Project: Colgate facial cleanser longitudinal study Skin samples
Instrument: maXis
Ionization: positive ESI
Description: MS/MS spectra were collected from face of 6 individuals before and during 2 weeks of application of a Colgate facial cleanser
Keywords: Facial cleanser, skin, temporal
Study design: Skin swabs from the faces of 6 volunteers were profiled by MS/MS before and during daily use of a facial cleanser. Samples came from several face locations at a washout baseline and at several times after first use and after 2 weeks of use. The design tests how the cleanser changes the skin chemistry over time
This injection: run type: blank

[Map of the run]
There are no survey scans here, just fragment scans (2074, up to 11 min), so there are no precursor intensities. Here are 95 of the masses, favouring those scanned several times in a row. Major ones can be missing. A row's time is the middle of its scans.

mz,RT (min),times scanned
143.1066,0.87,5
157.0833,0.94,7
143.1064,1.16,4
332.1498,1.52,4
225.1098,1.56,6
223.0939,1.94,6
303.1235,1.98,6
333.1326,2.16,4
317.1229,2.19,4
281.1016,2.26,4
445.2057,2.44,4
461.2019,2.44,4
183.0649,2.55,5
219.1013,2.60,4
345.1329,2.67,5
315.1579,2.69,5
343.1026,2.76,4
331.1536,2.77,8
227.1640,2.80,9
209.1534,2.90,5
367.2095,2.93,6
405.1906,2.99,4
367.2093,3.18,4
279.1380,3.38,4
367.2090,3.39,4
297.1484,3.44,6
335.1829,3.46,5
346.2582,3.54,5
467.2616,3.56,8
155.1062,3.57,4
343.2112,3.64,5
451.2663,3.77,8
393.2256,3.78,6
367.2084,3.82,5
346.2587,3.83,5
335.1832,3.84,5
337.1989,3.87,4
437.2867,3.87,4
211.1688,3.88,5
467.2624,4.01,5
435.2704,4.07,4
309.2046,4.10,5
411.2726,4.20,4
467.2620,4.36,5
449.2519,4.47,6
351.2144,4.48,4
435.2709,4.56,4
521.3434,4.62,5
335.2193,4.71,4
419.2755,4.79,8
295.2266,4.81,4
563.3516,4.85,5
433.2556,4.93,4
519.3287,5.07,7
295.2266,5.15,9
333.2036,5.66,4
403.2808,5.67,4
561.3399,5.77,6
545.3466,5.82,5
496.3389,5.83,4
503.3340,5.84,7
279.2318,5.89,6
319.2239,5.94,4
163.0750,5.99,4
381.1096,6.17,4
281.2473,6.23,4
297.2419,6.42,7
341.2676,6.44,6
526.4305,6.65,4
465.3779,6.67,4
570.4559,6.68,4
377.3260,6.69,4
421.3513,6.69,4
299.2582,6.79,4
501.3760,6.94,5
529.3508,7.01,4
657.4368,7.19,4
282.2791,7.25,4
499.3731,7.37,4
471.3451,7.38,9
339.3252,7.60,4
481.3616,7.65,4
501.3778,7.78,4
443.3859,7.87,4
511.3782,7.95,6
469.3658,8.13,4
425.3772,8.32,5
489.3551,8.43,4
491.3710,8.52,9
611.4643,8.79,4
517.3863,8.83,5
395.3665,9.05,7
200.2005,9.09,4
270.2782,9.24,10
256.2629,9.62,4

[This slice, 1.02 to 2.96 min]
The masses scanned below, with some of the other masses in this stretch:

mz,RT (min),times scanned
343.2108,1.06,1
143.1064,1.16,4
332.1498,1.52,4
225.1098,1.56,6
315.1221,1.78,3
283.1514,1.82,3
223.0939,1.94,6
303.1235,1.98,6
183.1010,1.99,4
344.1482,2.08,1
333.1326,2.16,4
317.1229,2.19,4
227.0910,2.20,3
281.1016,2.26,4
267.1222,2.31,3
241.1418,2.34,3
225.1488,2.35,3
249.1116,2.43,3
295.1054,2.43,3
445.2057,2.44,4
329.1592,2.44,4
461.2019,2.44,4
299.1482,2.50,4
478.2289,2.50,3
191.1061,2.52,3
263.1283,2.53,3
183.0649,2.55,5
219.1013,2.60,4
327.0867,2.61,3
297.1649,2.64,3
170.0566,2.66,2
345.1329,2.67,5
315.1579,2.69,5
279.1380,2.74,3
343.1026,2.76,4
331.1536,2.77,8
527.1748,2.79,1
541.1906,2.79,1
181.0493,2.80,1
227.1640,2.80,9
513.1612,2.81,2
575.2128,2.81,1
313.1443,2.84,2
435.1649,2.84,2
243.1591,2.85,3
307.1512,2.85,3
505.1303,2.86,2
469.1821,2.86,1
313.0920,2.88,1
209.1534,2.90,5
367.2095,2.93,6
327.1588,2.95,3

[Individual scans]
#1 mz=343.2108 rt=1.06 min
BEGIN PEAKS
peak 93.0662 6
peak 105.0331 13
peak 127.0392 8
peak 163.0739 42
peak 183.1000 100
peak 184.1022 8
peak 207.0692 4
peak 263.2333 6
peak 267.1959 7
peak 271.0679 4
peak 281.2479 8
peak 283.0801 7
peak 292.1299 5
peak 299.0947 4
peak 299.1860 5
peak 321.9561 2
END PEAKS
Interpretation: Ion formula C16H32NaO6+; adduct and structure open. Estimated probability 0.97.
Peak assignments:
- 267.1959 = C16H27O3+
- 127.0392 = C6H7O3+
- 105.0331 = C7H5O+

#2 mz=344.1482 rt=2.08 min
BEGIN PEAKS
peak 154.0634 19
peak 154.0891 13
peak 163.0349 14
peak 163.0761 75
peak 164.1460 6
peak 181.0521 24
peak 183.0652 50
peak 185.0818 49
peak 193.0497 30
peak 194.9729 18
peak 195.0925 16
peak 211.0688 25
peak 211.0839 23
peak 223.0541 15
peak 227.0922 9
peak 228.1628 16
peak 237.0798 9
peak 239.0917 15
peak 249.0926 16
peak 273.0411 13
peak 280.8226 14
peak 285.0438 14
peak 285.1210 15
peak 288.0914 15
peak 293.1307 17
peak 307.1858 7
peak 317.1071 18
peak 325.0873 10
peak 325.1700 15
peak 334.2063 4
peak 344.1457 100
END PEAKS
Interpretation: Best ion formula, uncertain: C19H22NO5+. Estimated probability 0.58.
Peak assignments:
- 344.1457 = precursor
- 249.0926 = C17H13O2+
- 239.0917 = C12H15O5+
- 227.0922 = C11H15O5+
- 193.0497 = C10H9O4+
- 185.0818 = C9H13O4+
- 183.0652 = C9H11O4+
- 163.0761 = C10H11O2+

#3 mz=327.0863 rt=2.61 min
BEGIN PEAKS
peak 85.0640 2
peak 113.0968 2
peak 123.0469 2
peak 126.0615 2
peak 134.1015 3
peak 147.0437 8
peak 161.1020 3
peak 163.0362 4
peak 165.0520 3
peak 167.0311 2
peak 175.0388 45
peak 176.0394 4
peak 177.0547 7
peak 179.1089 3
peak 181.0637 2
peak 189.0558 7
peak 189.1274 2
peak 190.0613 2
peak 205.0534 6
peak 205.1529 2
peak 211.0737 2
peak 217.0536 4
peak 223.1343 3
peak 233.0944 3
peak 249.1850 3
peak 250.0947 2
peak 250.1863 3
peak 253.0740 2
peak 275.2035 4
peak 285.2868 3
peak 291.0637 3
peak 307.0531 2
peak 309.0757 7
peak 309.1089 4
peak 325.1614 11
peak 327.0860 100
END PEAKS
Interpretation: Ion formula C18H15O6+; adduct and structure open. Estimated probability 0.92.
Peak assignments:
- 327.0860 = precursor
- 309.0757 = C18H13O5+ loss of H2O
- 291.0637 = C18H11O4+ loss of 2 H2O
- 211.0737 = C14H11O2+
- 189.0558 = C11H9O3+
- 181.0637 = C13H9O+
- 177.0547 = C10H9O3+
- 175.0388 = C10H7O3+
- 147.0437 = C9H7O2+

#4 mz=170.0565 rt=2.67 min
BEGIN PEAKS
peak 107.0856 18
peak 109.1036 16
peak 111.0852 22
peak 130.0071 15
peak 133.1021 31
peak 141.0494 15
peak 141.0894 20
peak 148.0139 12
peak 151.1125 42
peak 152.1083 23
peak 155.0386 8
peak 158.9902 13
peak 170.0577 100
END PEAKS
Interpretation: Unassigned.

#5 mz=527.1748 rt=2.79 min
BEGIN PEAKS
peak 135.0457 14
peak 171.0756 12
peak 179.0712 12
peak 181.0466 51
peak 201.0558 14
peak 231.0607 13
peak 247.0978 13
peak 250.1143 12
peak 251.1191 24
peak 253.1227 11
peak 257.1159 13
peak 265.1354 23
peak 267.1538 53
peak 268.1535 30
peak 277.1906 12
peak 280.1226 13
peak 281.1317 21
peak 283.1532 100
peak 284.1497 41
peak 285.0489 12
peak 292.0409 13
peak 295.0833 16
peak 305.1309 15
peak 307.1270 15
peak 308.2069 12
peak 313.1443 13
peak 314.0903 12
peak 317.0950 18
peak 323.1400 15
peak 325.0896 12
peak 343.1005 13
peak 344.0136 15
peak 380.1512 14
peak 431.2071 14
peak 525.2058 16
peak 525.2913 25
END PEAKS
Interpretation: Ion formula C24H31O13+; adduct and structure open. This scan alone may not settle the call. Much of the strong signal is not assigned to this ion.

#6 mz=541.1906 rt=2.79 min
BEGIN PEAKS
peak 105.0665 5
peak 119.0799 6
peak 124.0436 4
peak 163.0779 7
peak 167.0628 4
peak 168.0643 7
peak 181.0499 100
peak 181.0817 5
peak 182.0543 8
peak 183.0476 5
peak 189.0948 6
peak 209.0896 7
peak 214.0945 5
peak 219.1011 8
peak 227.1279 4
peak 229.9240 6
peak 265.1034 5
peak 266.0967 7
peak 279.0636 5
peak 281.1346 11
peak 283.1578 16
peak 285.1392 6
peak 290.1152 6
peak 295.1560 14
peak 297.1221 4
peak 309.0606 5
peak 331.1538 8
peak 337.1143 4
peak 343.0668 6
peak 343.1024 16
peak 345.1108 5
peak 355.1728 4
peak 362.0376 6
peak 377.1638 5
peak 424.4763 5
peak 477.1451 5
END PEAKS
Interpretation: Best ion formula, uncertain: C25H33O13+. Estimated probability 0.75.
Peak assignments:
- 355.1728 = C18H27O7+
- 345.1108 = C22H17O4+
- 343.1024 = C15H19O9+
- 343.0668 = C14H15O10+
- 337.1143 = C13H21O10+
- 331.1538 = C19H23O5+
- 309.0606 = C14H13O8+
- 295.1560 = C16H23O5+
- 279.0636 = C17H11O4+
- 227.1279 = C12H19O4+
- 219.1011 = C13H15O3+
- 181.0499 = C9H9O4+

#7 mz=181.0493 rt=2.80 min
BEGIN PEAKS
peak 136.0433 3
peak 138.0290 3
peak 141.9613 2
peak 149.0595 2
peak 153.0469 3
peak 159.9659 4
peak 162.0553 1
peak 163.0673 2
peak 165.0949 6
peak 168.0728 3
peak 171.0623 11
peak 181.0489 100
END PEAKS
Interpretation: Best ion formula, uncertain: C9H9O4+. This scan alone may not settle the call.

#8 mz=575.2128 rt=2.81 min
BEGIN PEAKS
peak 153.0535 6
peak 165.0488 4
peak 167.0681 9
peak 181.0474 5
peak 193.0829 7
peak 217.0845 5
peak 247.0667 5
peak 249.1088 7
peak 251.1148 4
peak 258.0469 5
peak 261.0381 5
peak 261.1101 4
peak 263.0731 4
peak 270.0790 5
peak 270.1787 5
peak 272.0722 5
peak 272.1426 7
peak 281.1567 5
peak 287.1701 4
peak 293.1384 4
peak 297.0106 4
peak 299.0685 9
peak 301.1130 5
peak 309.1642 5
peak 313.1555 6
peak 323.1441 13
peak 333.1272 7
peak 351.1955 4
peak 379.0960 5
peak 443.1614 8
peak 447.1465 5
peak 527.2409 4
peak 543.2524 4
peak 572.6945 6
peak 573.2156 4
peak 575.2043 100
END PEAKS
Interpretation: Best ion formula, uncertain: C27H36NaO12+. This scan alone may not settle the call. Estimated probability 0.61.
Peak assignments:
- 575.2043 = precursor
- 351.1955 = C23H27O3+
- 313.1555 = C21H22NaO+
- 301.1130 = C10H21O10+
- 297.0106 = C8H9O12+
- 293.1384 = C16H21O5+
- 281.1567 = C12H25O7+
- 263.0731 = C8H16NaO8+
- 249.1088 = C12H18NaO4+
- 247.0667 = C6H15O10+
- 193.0829 = C9H14NaO3+
- 181.0474 = C7H10NaO4+
- 167.0681 = C7H12NaO3+
- 153.0535 = C8H9O3+
Possible structures for C27H36O12 [M+Na]+ (probability):
- Lyoniside, COc1cc(C2c3c(cc(OC)c(O)c3OC)CC(CO)C2COC2OCC(O)C(O)C2O)cc(OC)c1O 0.23
- other 0.77

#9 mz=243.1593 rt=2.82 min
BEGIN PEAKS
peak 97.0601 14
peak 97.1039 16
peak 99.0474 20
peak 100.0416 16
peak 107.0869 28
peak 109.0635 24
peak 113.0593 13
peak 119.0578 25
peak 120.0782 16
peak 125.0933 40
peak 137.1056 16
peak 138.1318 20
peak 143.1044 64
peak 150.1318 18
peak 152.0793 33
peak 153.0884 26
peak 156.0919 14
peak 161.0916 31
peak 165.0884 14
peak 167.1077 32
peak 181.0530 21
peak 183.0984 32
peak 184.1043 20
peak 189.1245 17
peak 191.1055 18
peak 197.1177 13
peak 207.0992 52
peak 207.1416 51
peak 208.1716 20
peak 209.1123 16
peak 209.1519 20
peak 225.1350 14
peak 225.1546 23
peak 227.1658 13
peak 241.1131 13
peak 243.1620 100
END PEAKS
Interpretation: Mass differences fit C2H6O to 197.1177. Fragments with one fitting formula: 167.1077 C10H15O2+.

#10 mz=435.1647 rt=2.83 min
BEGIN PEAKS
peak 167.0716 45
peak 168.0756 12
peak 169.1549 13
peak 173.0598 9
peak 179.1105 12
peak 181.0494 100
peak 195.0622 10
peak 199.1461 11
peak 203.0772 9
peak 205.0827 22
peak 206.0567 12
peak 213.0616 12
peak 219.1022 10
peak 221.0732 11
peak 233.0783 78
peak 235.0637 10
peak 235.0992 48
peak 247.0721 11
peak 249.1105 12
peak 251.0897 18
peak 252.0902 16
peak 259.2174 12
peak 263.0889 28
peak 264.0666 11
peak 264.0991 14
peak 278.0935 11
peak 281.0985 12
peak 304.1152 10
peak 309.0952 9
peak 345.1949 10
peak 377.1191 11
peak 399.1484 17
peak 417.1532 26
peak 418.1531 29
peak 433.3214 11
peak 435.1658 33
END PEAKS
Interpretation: Best ion formula, uncertain: C22H27O9+.

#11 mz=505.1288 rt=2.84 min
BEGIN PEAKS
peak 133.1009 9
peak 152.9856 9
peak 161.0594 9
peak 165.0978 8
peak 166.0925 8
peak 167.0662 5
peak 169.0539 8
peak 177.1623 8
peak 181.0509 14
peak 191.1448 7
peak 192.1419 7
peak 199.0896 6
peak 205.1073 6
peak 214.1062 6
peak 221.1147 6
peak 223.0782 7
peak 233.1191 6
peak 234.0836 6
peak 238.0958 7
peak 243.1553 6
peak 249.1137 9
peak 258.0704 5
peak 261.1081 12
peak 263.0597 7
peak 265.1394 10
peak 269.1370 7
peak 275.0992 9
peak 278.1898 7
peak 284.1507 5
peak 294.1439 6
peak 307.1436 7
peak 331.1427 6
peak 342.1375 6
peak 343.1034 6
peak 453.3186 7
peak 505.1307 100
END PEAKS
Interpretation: Best ion formula, uncertain: C22H26NaO12+. This scan alone may not settle the call.

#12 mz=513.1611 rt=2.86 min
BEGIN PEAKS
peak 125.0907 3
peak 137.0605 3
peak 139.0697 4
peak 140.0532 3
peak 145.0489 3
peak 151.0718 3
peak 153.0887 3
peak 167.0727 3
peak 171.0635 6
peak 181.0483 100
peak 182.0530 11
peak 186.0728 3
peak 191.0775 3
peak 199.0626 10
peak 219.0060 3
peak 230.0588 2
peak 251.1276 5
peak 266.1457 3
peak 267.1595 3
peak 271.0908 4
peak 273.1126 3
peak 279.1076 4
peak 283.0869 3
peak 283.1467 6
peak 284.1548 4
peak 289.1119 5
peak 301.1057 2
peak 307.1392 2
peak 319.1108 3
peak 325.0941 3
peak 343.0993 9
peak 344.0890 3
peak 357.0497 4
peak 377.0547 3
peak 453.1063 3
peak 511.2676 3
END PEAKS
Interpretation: Likely formula C23H28O13 ([M+H]+, ion C23H29O13+). Estimated probability 0.79. Class: Tannins.
Peak assignments:
- 343.0993 = C15H19O9+
- 289.1119 = C9H21O10+
- 251.1276 = C14H19O4+
- 181.0483 = C9H9O4+
Possible structures for C23H28O13 [M+H]+ (probability):
- COc1cc(C(=O)OCC2OC(Oc3cc(O)c(OC)c(OC)c3)C(O)C(O)C2O)cc(OC)c1O 0.19
- COc1cc(C(=O)OCC2OC(Oc3c(OC)cc(O)cc3OC)C(O)C(O)C2O)cc(OC)c1O 0.15
- COc1cc(O)cc(OC)c1OC1OC(COC(=O)c2c(OC)cc(O)cc2OC)C(O)C(O)C1O 0.07
- other 0.59

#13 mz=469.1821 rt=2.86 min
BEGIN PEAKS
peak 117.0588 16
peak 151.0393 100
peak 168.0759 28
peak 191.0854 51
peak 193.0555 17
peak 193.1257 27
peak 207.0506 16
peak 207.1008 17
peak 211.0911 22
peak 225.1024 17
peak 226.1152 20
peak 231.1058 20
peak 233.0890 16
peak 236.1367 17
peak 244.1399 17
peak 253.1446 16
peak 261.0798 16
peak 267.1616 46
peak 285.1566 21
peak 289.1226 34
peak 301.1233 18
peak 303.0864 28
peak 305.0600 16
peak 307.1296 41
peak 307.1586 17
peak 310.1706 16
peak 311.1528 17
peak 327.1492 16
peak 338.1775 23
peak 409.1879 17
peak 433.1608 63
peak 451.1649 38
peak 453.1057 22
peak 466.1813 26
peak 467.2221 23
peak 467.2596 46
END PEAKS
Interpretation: Best ion formula, uncertain: C24H30NaO8+.

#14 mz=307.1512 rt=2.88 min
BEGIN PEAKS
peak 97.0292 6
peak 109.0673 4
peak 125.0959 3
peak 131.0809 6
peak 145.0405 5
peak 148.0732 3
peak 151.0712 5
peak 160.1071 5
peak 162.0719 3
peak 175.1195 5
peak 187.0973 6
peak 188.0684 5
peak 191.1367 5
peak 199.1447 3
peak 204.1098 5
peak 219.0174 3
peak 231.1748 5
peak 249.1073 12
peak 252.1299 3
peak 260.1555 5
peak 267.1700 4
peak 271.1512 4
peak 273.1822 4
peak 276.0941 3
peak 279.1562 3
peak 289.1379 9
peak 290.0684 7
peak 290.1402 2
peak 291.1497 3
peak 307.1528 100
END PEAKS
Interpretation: Best ion formula, uncertain: C17H23O5+. This scan alone may not settle the call.

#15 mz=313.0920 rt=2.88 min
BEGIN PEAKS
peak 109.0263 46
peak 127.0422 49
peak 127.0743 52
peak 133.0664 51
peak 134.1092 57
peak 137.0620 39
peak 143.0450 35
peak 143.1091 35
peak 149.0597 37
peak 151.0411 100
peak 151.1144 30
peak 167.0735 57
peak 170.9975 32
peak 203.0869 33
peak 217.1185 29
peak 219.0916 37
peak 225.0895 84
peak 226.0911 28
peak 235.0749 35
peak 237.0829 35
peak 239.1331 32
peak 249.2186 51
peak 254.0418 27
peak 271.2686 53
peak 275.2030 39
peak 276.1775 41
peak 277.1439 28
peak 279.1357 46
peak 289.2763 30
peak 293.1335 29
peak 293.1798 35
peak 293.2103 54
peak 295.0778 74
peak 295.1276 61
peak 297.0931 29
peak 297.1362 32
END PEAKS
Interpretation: Mass differences fit C6H10O5 to 151.0411, C6H8O6 to 137.0620.

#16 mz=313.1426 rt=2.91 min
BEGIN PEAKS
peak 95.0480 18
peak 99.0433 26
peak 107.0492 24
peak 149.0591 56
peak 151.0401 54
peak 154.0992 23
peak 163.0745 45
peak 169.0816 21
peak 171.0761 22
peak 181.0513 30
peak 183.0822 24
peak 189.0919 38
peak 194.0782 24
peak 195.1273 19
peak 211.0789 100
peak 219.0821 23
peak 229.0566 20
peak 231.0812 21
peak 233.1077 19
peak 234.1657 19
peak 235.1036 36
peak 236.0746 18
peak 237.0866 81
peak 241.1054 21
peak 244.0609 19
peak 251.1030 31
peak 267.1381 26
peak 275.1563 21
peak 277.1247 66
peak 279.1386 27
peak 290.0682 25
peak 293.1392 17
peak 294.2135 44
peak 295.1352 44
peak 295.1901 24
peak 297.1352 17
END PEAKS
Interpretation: Likely formula C19H20O4 ([M+H]+, ion C19H21O4+). Much of the strong signal is not assigned to this ion.

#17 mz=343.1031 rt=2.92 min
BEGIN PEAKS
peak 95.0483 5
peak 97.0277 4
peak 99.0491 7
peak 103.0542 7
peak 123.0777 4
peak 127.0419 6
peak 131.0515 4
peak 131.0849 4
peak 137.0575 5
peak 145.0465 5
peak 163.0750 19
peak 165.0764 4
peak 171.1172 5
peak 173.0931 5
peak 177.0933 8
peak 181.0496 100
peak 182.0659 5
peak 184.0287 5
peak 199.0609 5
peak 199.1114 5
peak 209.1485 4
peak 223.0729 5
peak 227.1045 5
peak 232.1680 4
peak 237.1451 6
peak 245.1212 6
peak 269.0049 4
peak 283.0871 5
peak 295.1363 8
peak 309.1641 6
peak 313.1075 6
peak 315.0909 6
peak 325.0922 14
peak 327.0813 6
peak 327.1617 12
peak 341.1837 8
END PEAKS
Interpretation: Best ion formula, uncertain: C15H19O9+. Estimated probability 0.52.
Peak assignments:
- 325.0922 = C15H17O8+ loss of H2O
- 199.0609 = C9H11O5+
- 181.0496 = C9H9O4+
- 165.0764 = C6H13O5+
- 163.0750 = C10H11O2+
- 131.0849 = C10H11+
- 103.0542 = C8H7+
- 97.0277 = C5H5O2+
- 95.0483 = C6H7O+

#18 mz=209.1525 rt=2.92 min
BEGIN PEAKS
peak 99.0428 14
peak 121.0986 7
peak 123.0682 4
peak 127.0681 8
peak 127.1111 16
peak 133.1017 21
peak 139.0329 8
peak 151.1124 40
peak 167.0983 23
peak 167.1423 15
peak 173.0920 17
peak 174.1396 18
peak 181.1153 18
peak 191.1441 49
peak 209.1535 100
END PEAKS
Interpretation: Likely formula C13H20O2 ([M+H]+, ion C13H21O2+). Estimated probability 0.81.
Peak assignments:
- 209.1535 = precursor
- 191.1441 = C13H19O+ loss of H2O
- 167.1423 = C11H19O+ loss of C2H2O
- 151.1124 = C10H15O+ loss of C3H6O
- 133.1017 = C10H13+ loss of C3H8O2
- 127.1111 = C8H15O+ loss of C5H6O
- 99.0428 = C5H7O2+
Possible structures for C13H20O2 [M+H]+ (probability):
- CC(=O)C=CC12OC1(C)CCCC2(C)C 0.39
- 2-methyl-3-(2-oxopropyl)-5-prop-1-en-2-ylcyclohexan-1-one, C=C(C)C1CC(=O)C(C)C(CC(C)=O)C1 0.11
- hydroxy-beta-ionone, CC(=O)C=CC1=C(C)CC(O)CC1(C)C 0.07
- other 0.43

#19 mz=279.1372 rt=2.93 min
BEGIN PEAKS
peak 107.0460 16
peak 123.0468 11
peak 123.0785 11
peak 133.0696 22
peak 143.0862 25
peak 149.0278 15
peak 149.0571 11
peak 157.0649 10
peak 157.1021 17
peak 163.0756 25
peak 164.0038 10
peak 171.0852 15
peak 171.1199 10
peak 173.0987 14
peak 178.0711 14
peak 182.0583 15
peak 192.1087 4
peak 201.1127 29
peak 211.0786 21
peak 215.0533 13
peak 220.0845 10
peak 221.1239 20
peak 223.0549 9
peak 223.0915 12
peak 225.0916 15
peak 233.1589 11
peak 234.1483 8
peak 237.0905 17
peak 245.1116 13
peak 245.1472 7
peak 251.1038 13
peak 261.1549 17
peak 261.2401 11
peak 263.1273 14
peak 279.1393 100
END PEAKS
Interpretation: Best ion formula, uncertain: C19H19O2+. Much of the strong signal is not assigned to this ion.

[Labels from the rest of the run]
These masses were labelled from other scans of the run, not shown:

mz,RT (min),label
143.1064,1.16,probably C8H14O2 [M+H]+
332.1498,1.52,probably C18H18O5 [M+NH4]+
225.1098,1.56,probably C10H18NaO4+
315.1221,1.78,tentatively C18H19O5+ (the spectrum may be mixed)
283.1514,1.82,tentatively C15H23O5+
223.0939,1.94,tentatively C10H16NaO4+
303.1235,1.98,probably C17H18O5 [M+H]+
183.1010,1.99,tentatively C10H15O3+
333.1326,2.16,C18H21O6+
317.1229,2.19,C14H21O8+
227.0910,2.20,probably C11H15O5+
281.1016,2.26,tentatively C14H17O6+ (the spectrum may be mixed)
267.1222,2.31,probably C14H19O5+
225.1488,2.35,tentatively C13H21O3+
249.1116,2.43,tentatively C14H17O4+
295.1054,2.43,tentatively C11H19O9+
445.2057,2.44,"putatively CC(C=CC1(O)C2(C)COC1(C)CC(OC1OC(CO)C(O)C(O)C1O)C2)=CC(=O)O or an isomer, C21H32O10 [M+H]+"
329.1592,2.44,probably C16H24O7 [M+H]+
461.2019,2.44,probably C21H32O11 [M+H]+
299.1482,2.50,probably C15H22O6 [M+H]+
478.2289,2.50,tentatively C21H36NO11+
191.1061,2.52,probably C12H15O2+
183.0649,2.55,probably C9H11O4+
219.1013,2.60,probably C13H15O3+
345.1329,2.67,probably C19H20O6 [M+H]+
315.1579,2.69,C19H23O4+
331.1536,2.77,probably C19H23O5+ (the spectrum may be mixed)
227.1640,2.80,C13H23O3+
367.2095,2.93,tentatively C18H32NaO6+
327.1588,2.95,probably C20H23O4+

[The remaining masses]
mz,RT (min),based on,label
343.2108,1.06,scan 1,C16H32NaO6+
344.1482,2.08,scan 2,tentatively C19H22NO5+
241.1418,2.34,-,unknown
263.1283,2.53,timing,probably [M+H-2H2O]+ of the molecule that gives 299.1482 (C15H22O6)
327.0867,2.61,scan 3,C18H15O6+
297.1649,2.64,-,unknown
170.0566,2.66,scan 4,unknown
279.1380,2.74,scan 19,tentatively C19H19O2+ (the spectrum may be mixed)
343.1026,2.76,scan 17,tentatively C15H19O9+
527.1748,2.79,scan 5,probably C24H31O13+ (the spectrum may be mixed)
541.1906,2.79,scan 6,tentatively C25H33O13+
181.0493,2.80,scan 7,tentatively C9H9O4+
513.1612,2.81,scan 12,probably C23H28O13 [M+H]+
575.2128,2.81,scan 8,tentatively C27H36NaO12+
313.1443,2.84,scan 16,probably C19H20O4 [M+H]+ (the spectrum may be mixed)
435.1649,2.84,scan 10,tentatively C22H27O9+
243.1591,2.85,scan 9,unknown
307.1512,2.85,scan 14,tentatively C17H23O5+
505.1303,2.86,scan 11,tentatively C22H26NaO12+
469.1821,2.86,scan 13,tentatively C24H30NaO8+
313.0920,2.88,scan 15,unknown
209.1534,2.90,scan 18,probably C13H20O2 [M+H]+

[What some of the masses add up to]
- At 2.50 min, 2 masses probably come from one molecule, C15H22O6: 299.1482 [M+H]+ and 263.1283 [M+H-2H2O]+.